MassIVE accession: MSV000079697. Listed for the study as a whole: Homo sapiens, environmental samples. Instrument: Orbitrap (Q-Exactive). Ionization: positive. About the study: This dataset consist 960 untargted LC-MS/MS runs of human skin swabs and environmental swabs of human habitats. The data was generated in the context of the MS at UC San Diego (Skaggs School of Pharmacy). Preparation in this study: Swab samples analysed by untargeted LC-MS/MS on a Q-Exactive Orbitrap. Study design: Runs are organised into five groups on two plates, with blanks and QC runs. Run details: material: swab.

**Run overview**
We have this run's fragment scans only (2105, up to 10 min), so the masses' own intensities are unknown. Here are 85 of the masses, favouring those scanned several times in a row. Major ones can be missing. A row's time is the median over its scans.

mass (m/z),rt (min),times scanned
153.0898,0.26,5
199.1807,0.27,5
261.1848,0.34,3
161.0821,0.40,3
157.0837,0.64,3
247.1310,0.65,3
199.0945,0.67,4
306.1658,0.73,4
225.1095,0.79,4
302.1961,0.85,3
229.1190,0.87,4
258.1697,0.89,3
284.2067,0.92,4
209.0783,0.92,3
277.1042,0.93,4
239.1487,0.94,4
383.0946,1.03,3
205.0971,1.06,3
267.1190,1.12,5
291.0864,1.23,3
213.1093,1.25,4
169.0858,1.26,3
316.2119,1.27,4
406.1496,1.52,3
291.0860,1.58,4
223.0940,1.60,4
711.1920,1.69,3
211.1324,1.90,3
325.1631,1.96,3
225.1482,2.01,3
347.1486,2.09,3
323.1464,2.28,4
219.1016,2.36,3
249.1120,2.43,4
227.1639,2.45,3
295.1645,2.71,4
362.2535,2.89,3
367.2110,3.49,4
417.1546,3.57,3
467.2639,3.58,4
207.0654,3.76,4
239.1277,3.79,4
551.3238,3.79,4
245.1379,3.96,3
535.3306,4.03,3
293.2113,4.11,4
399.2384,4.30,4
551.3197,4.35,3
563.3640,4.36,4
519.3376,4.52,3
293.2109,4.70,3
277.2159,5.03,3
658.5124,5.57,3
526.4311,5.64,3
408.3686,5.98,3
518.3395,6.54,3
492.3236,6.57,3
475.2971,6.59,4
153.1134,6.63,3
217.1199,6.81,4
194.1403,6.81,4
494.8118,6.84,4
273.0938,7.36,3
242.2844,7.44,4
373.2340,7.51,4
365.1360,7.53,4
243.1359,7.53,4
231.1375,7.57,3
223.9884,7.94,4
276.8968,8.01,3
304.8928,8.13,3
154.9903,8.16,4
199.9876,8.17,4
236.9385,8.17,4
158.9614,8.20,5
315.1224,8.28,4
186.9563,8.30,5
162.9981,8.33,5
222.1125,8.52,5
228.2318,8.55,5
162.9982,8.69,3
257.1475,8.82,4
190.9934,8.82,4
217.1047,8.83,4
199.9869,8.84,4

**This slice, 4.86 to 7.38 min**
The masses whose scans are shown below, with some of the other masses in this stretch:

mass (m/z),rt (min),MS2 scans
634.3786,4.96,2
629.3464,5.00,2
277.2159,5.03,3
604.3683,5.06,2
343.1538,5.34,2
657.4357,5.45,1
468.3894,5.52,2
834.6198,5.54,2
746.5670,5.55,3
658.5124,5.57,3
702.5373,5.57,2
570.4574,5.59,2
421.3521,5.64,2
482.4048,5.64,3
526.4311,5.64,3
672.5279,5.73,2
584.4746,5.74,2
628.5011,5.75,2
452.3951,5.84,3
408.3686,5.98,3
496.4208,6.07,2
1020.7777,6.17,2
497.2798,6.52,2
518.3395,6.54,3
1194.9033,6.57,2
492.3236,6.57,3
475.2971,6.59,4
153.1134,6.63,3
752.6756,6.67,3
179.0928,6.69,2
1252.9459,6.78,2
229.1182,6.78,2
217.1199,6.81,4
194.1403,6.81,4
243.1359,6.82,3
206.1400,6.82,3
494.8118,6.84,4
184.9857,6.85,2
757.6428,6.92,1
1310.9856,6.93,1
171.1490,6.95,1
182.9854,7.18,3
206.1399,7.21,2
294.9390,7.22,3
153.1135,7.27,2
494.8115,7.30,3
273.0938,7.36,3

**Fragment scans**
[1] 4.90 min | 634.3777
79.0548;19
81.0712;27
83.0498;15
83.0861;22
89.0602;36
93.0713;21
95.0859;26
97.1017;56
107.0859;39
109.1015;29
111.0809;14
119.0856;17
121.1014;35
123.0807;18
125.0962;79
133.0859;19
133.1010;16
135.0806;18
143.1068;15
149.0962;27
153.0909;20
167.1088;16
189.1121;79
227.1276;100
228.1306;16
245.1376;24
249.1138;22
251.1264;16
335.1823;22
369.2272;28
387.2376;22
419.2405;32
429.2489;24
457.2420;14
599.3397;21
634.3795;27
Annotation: Tentative composition C31H56NO12+.
Assigned peaks:
634.3795 = precursor
457.2420 = C23H37O9+ (loss of C8H19NO3)
429.2489 = C22H37O8+
387.2376 = C20H35O7+
369.2272 = C20H33O6+
227.1276 = C12H19O4+
189.1121 = C9H17O4+
153.0909 = C9H13O2+
149.0962 = C10H13O+
143.1068 = C8H15O2+
133.1010 = C10H13+
133.0859 = C6H13O3+
121.1014 = C9H13+
119.0856 = C9H11+
111.0809 = C7H11O+
109.1015 = C8H13+
107.0859 = C8H11+
97.1017 = C7H13+
95.0859 = C7H11+
89.0602 = C4H9O2+
83.0861 = C6H11+
83.0498 = C5H7O+
79.0548 = C6H7+

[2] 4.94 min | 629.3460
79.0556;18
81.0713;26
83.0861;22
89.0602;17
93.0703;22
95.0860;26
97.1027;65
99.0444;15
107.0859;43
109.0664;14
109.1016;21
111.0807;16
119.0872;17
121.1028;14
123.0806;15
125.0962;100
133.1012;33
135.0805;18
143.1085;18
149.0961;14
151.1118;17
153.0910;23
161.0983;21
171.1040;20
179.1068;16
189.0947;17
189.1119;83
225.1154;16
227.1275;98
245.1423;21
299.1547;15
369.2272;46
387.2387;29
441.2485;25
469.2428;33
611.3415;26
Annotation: By mass alone: 151.1118 C10H15O+, 149.0961 C10H13O+, 133.1012 C10H13+, 111.0807 C7H11O+, 109.1016 C8H13+, 107.0859 C8H11+, 99.0444 C5H7O2+, 95.0860 C7H11+, 93.0703 C7H9+, 89.0602 C4H9O2+, 83.0861 C6H11+. Often a marker: 89.0602 (polyethylene glycol unit); isomers are possible. No confident formula. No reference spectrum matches.

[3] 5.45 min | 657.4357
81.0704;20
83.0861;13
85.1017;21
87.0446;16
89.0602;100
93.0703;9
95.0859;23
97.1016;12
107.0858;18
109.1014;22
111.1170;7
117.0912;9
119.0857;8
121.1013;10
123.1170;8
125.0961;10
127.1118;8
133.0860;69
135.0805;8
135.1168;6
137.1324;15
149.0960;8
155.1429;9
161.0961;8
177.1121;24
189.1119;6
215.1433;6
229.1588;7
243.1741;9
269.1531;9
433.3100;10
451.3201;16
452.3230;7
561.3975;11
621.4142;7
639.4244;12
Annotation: Ion C39H61O8+; neutral C39H60O8, RDBE 10; structure open.
Assigned peaks:
639.4244 = C39H59O7+ (loss of H2O)
621.4142 = C39H57O6+ (loss of 2 H2O)
451.3201 = C30H43O3+
433.3100 = C30H41O2+
269.1531 = C18H21O2+
243.1741 = C17H23O+
229.1588 = C16H21O+
215.1433 = C15H19O+
189.1119 = C9H17O4+
161.0961 = C11H13O+
155.1429 = C10H19O+
149.0960 = C10H13O+
137.1324 = C10H17+
135.1168 = C10H15+
127.1118 = C8H15O+
123.1170 = C9H15+
121.1013 = C9H13+
119.0857 = C9H11+
117.0912 = C6H13O2+
111.1170 = C8H15+
109.1014 = C8H13+
107.0858 = C8H11+
97.1016 = C7H13+
95.0859 = C7H11+
93.0703 = C7H9+
87.0446 = C4H7O2+
85.1017 = C6H13+
83.0861 = C6H11+
81.0704 = C6H9+

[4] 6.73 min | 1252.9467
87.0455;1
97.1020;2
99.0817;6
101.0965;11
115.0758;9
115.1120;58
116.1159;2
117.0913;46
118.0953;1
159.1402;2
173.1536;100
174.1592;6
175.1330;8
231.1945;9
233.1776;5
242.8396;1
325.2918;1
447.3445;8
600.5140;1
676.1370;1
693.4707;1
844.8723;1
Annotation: By mass alone: 173.1536 C10H21O2+, 117.0913 C6H13O2+, 115.1120 C7H15O+, 115.0758 C6H11O2+, 101.0965 C6H13O+. No confident formula. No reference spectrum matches.

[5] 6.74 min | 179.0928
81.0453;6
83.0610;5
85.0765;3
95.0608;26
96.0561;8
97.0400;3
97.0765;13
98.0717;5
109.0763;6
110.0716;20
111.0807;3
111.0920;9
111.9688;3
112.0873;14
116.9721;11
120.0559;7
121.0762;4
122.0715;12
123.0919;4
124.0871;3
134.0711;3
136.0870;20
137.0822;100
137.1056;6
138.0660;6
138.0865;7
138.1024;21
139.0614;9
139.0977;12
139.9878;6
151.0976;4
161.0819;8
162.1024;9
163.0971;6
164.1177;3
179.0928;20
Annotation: Ion C8H11N4O+, likely [M+H]+ of C8H10N4O; structure open.
Assigned peaks:
179.0928 = precursor
161.0819 = C8H9N4+ (loss of H2O)
139.0614 = C5H7N4O+ (loss of C3H4)
138.0660 = C6H8N3O+ (loss of C2H3N)
137.0822 = C6H9N4+ (loss of C2H2O)
136.0870 = C7H10N3+ (loss of HNCO)
122.0715 = C6H8N3+ (loss of C2H3NO)
121.0762 = C7H9N2+ (loss of CH2N2O)
120.0559 = C6H6N3+ (loss of C2H5NO)
112.0873 = C5H10N3+ (loss of C3HNO)
111.0920 = C6H11N2+ (loss of C2N2O)
110.0716 = C5H8N3+ (loss of C3H3NO)
109.0763 = C6H9N2+ (loss of C2H2N2O)
98.0717 = C4H8N3+ (loss of C4H3NO)
97.0765 = C5H9N2+ (loss of C3H2N2O)
96.0561 = C4H6N3+ (loss of C4H5NO)
95.0608 = C5H7N2+ (loss of C3H4N2O)
83.0610 = C4H7N2+ (loss of C4H4N2O)
81.0453 = C4H5N2+ (loss of C4H6N2O)

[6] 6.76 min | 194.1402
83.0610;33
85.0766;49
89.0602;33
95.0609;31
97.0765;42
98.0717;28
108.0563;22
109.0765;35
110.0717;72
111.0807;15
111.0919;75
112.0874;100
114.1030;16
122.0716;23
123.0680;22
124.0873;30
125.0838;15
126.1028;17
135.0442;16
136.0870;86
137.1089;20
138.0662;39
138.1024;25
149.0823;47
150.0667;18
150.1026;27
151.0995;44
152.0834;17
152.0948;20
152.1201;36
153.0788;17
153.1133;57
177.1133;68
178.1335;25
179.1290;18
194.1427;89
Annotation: Precursor loses NH3 to 177.1133, C2H7N to 149.0823. Ranked ion formulas (unconfirmed): C9H16N5+ 0.90. If right, neutral C9H15N5, [M+H]+. Under C9H16N5+: assigned ions: 153.1133 C7H13N4+, 150.1026 C8H12N3+, 149.0823 C7H9N4+, 138.1024 C7H12N3+, 136.0870 C7H10N3+, 126.1028 C6H12N3+, 124.0873 C6H10N3+, 122.0716 C6H8N3+, 114.1030 C5H12N3+, 112.0874 C5H10N3+, 111.0919 C6H11N2+, 110.0717 C5H8N3+, 109.0765 C6H9N2+, 108.0563 C5H6N3+, 98.0717 C4H8N3+, 97.0765 C5H9N2+, 95.0609 C5H7N2+, 85.0766 C4H9N2+, 83.0610 C4H7N2+. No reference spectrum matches.

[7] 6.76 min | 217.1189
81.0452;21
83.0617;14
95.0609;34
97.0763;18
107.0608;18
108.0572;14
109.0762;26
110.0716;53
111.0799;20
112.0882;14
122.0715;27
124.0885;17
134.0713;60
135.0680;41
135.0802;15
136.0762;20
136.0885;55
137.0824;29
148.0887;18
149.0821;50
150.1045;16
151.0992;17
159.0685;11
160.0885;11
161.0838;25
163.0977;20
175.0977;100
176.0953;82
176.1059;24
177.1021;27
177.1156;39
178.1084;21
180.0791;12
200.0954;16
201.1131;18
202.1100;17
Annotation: By mass alone: 149.0821 C7H9N4+, 137.0824 C6H9N4+, 134.0713 C7H8N3+, 122.0715 C6H8N3+, 110.0716 C5H8N3+, 109.0762 C6H9N2+, 97.0763 C5H9N2+, 95.0609 C5H7N2+, 81.0452 C4H5N2+. Often a marker: 110.0716 (histidine immonium); isomers are possible. No confident formula. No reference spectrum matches.

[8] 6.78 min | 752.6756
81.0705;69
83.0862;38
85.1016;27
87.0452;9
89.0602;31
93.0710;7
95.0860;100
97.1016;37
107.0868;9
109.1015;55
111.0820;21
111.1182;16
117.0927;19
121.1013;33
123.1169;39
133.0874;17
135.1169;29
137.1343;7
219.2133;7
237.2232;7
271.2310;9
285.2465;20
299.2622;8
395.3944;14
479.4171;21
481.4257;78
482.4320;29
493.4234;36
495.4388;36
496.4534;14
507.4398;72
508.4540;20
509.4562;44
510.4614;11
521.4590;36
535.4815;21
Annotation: Composition C46H90NO6+; not identified further. Class: Glycerolipids.
Assigned peaks:
521.4590 = C33H61O4+
509.4562 = C32H61O4+
507.4398 = C32H59O4+
481.4257 = C30H57O4+
285.2465 = C20H31N+•
135.1169 = C10H15+
123.1169 = C9H15+
121.1013 = C9H13+
109.1015 = C8H13+
97.1016 = C7H13+
95.0860 = C7H11+
93.0710 = C7H9+
85.1016 = C6H13+
83.0862 = C6H11+
81.0705 = C6H9+

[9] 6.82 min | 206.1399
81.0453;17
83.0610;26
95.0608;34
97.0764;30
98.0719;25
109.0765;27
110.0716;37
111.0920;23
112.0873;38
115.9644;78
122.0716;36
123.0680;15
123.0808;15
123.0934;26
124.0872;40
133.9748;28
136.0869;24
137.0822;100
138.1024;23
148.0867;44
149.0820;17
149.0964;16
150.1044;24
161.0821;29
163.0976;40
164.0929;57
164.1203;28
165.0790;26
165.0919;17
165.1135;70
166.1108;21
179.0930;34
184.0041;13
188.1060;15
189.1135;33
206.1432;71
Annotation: Precursor loses NH3 to 189.1135, C3H6 to 164.0929, C2H7N to 161.0821. By mass alone: 165.1135 C8H13N4+, 161.0821 C8H9N4+, 149.0964 C10H13O+, 148.0867 C8H10N3+, 138.1024 C7H12N3+, 137.0822 C6H9N4+, 136.0869 C7H10N3+, 124.0872 C6H10N3+, 122.0716 C6H8N3+, 112.0873 C5H10N3+, 111.0920 C6H11N2+, 110.0716 C5H8N3+, 109.0765 C6H9N2+, 97.0764 C5H9N2+, 95.0608 C5H7N2+, 83.0610 C4H7N2+, 81.0453 C4H5N2+. Often a marker: 110.0716 (histidine immonium); isomers are possible. No confident formula. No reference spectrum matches.

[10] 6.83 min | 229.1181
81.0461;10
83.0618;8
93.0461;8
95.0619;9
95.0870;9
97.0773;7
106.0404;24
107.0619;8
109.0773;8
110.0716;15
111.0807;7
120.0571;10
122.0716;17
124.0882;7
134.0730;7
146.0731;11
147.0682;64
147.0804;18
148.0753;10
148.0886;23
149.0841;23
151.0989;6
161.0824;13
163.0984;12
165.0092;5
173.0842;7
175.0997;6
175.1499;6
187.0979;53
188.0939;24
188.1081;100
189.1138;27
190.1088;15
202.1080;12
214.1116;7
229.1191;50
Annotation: Precursor loses HCN to 202.1080. By mass alone: 161.0824 C8H9N4+, 122.0716 C6H8N3+, 111.0807 C7H11O+, 110.0716 C5H8N3+, 106.0404 C5H4N3+. Often a marker: 110.0716 (histidine immonium); isomers are possible. No confident formula. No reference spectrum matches.

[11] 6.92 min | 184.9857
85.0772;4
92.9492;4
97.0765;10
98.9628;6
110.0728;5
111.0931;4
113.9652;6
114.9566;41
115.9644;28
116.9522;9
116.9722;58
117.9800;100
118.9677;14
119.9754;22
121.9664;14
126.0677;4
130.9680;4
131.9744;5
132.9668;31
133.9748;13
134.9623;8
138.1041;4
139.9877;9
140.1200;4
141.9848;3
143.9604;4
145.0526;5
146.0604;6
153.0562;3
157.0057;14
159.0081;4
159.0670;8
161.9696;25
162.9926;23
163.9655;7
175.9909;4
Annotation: Likely inorganic or metal-containing ion.

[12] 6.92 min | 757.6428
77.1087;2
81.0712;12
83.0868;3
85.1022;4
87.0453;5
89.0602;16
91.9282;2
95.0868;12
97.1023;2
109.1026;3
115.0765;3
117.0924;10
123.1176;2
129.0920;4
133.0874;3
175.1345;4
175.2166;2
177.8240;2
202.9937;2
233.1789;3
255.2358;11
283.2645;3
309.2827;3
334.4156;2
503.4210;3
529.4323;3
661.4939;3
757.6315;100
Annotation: By mass alone: 123.1176 C9H15+, 89.0602 C4H9O2+. Often a marker: 89.0602 (polyethylene glycol unit); isomers are possible. No confident formula. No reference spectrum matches.

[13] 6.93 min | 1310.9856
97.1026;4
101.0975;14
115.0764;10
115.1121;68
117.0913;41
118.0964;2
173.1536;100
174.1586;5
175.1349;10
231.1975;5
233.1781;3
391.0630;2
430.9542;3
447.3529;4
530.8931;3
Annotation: By mass alone: 173.1536 C10H21O2+, 117.0913 C6H13O2+, 115.1121 C7H15O+. No confident formula. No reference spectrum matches.

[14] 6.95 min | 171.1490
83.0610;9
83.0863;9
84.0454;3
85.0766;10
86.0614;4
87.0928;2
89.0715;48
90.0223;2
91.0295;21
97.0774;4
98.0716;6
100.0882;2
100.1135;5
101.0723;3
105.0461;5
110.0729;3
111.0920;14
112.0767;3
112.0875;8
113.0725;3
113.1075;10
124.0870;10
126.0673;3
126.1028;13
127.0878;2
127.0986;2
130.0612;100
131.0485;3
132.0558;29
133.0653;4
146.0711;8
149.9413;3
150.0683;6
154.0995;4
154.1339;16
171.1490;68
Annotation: Tentative composition C9H19N2O+. A better scan would help confirm this.

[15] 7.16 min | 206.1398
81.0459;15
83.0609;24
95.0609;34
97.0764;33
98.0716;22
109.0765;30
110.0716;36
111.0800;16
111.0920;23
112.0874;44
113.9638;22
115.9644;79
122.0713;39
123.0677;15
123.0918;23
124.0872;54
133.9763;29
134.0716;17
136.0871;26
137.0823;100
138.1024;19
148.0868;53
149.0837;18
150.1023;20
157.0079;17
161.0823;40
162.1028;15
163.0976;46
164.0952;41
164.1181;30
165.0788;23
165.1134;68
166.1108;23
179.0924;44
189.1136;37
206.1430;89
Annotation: Precursor loses NH3 to 189.1136, C2H7N to 161.0823. By mass alone: 164.1181 C9H14N3+, 162.1028 C9H12N3+, 161.0823 C8H9N4+, 150.1023 C8H12N3+, 148.0868 C8H10N3+, 138.1024 C7H12N3+, 137.0823 C6H9N4+, 136.0871 C7H10N3+, 134.0716 C7H8N3+, 124.0872 C6H10N3+, 122.0713 C6H8N3+, 112.0874 C5H10N3+, 111.0920 C6H11N2+, 110.0716 C5H8N3+, 109.0765 C6H9N2+, 98.0716 C4H8N3+, 97.0764 C5H9N2+, 95.0609 C5H7N2+, 83.0609 C4H7N2+. Often a marker: 110.0716 (histidine immonium); isomers are possible. No confident formula. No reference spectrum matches.

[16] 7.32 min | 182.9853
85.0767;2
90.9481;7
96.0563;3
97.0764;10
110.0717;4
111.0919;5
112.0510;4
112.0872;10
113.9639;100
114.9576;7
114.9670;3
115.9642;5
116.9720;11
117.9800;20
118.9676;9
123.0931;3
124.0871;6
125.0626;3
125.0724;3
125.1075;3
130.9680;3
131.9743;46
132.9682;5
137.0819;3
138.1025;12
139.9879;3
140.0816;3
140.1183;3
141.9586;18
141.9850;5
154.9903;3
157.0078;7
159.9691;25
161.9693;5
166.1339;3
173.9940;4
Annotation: Likely inorganic or metal-containing ion.

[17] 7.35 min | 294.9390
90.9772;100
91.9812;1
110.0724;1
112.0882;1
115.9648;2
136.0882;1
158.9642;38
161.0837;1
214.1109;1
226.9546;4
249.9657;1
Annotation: Likely salt cluster ion.

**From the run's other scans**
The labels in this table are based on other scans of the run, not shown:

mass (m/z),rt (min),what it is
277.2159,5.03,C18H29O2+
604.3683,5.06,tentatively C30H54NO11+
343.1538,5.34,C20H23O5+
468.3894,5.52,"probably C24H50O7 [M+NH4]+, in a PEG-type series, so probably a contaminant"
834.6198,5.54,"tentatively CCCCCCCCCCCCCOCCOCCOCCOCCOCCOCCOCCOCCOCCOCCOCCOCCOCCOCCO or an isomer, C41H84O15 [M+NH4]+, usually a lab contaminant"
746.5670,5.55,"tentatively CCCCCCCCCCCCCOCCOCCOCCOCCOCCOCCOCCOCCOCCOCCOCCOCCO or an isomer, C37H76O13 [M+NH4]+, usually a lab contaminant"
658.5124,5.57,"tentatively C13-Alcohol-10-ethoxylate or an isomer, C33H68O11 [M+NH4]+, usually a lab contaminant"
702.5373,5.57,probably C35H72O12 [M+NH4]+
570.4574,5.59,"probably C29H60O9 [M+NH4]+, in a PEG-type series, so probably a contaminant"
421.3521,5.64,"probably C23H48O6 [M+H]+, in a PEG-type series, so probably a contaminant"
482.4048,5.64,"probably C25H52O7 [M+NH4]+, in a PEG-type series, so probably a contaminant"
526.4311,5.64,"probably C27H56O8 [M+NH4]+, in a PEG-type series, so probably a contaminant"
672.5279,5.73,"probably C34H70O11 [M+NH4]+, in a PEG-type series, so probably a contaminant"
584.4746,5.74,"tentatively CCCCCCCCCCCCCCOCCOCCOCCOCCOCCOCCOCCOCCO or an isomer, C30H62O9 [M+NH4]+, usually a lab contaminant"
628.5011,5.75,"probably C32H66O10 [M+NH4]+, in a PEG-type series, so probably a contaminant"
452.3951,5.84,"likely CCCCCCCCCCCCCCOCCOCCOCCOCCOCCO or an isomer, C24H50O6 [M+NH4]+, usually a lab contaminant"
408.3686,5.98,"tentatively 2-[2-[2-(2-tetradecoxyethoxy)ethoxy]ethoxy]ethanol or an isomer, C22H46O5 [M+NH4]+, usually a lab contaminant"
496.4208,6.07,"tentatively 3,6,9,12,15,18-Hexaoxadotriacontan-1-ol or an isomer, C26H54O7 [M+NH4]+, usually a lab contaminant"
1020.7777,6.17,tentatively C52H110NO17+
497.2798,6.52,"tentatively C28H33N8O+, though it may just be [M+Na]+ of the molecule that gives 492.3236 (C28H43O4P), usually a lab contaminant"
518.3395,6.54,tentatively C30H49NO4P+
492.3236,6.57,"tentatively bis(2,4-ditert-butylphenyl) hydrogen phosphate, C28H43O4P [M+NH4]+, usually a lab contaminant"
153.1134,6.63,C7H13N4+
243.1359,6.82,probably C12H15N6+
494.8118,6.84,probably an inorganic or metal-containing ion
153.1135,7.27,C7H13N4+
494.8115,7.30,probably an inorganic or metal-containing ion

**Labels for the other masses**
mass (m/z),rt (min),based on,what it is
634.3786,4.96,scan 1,tentatively C31H56NO12+
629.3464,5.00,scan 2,unknown
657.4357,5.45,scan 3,C39H61O8+
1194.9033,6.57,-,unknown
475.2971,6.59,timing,"probably [M+H]+ of the molecule that gives 492.3236 (C28H43O4P), usually a lab contaminant"
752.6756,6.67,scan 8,C46H90NO6+
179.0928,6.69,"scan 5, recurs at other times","probably C8H10N4O [M+H]+ (perhaps background, or a peak's tail)"
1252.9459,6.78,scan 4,unknown
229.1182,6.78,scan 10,unknown
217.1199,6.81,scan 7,unknown
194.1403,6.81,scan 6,unknown
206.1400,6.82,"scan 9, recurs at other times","unknown (perhaps background, or a peak's tail)"
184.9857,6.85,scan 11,probably an inorganic or metal-containing ion
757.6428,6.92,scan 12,unknown
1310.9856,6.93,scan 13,unknown
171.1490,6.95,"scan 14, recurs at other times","tentatively C9H19N2O+ (perhaps background, or a peak's tail)"
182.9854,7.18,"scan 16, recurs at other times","probably an inorganic or metal-containing ion (perhaps background, or a peak's tail)"
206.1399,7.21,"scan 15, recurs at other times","unknown (perhaps background, or a peak's tail)"
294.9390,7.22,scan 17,probably a salt cluster ion
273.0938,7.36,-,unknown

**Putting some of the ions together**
- At 6.57 min, 2 masses probably come from one molecule, tentatively bis(2,4-ditert-butylphenyl) hydrogen phosphate (C28H43O4P), usually a lab contaminant: 492.3236 [M+NH4]+ and 475.2971 [M+H]+.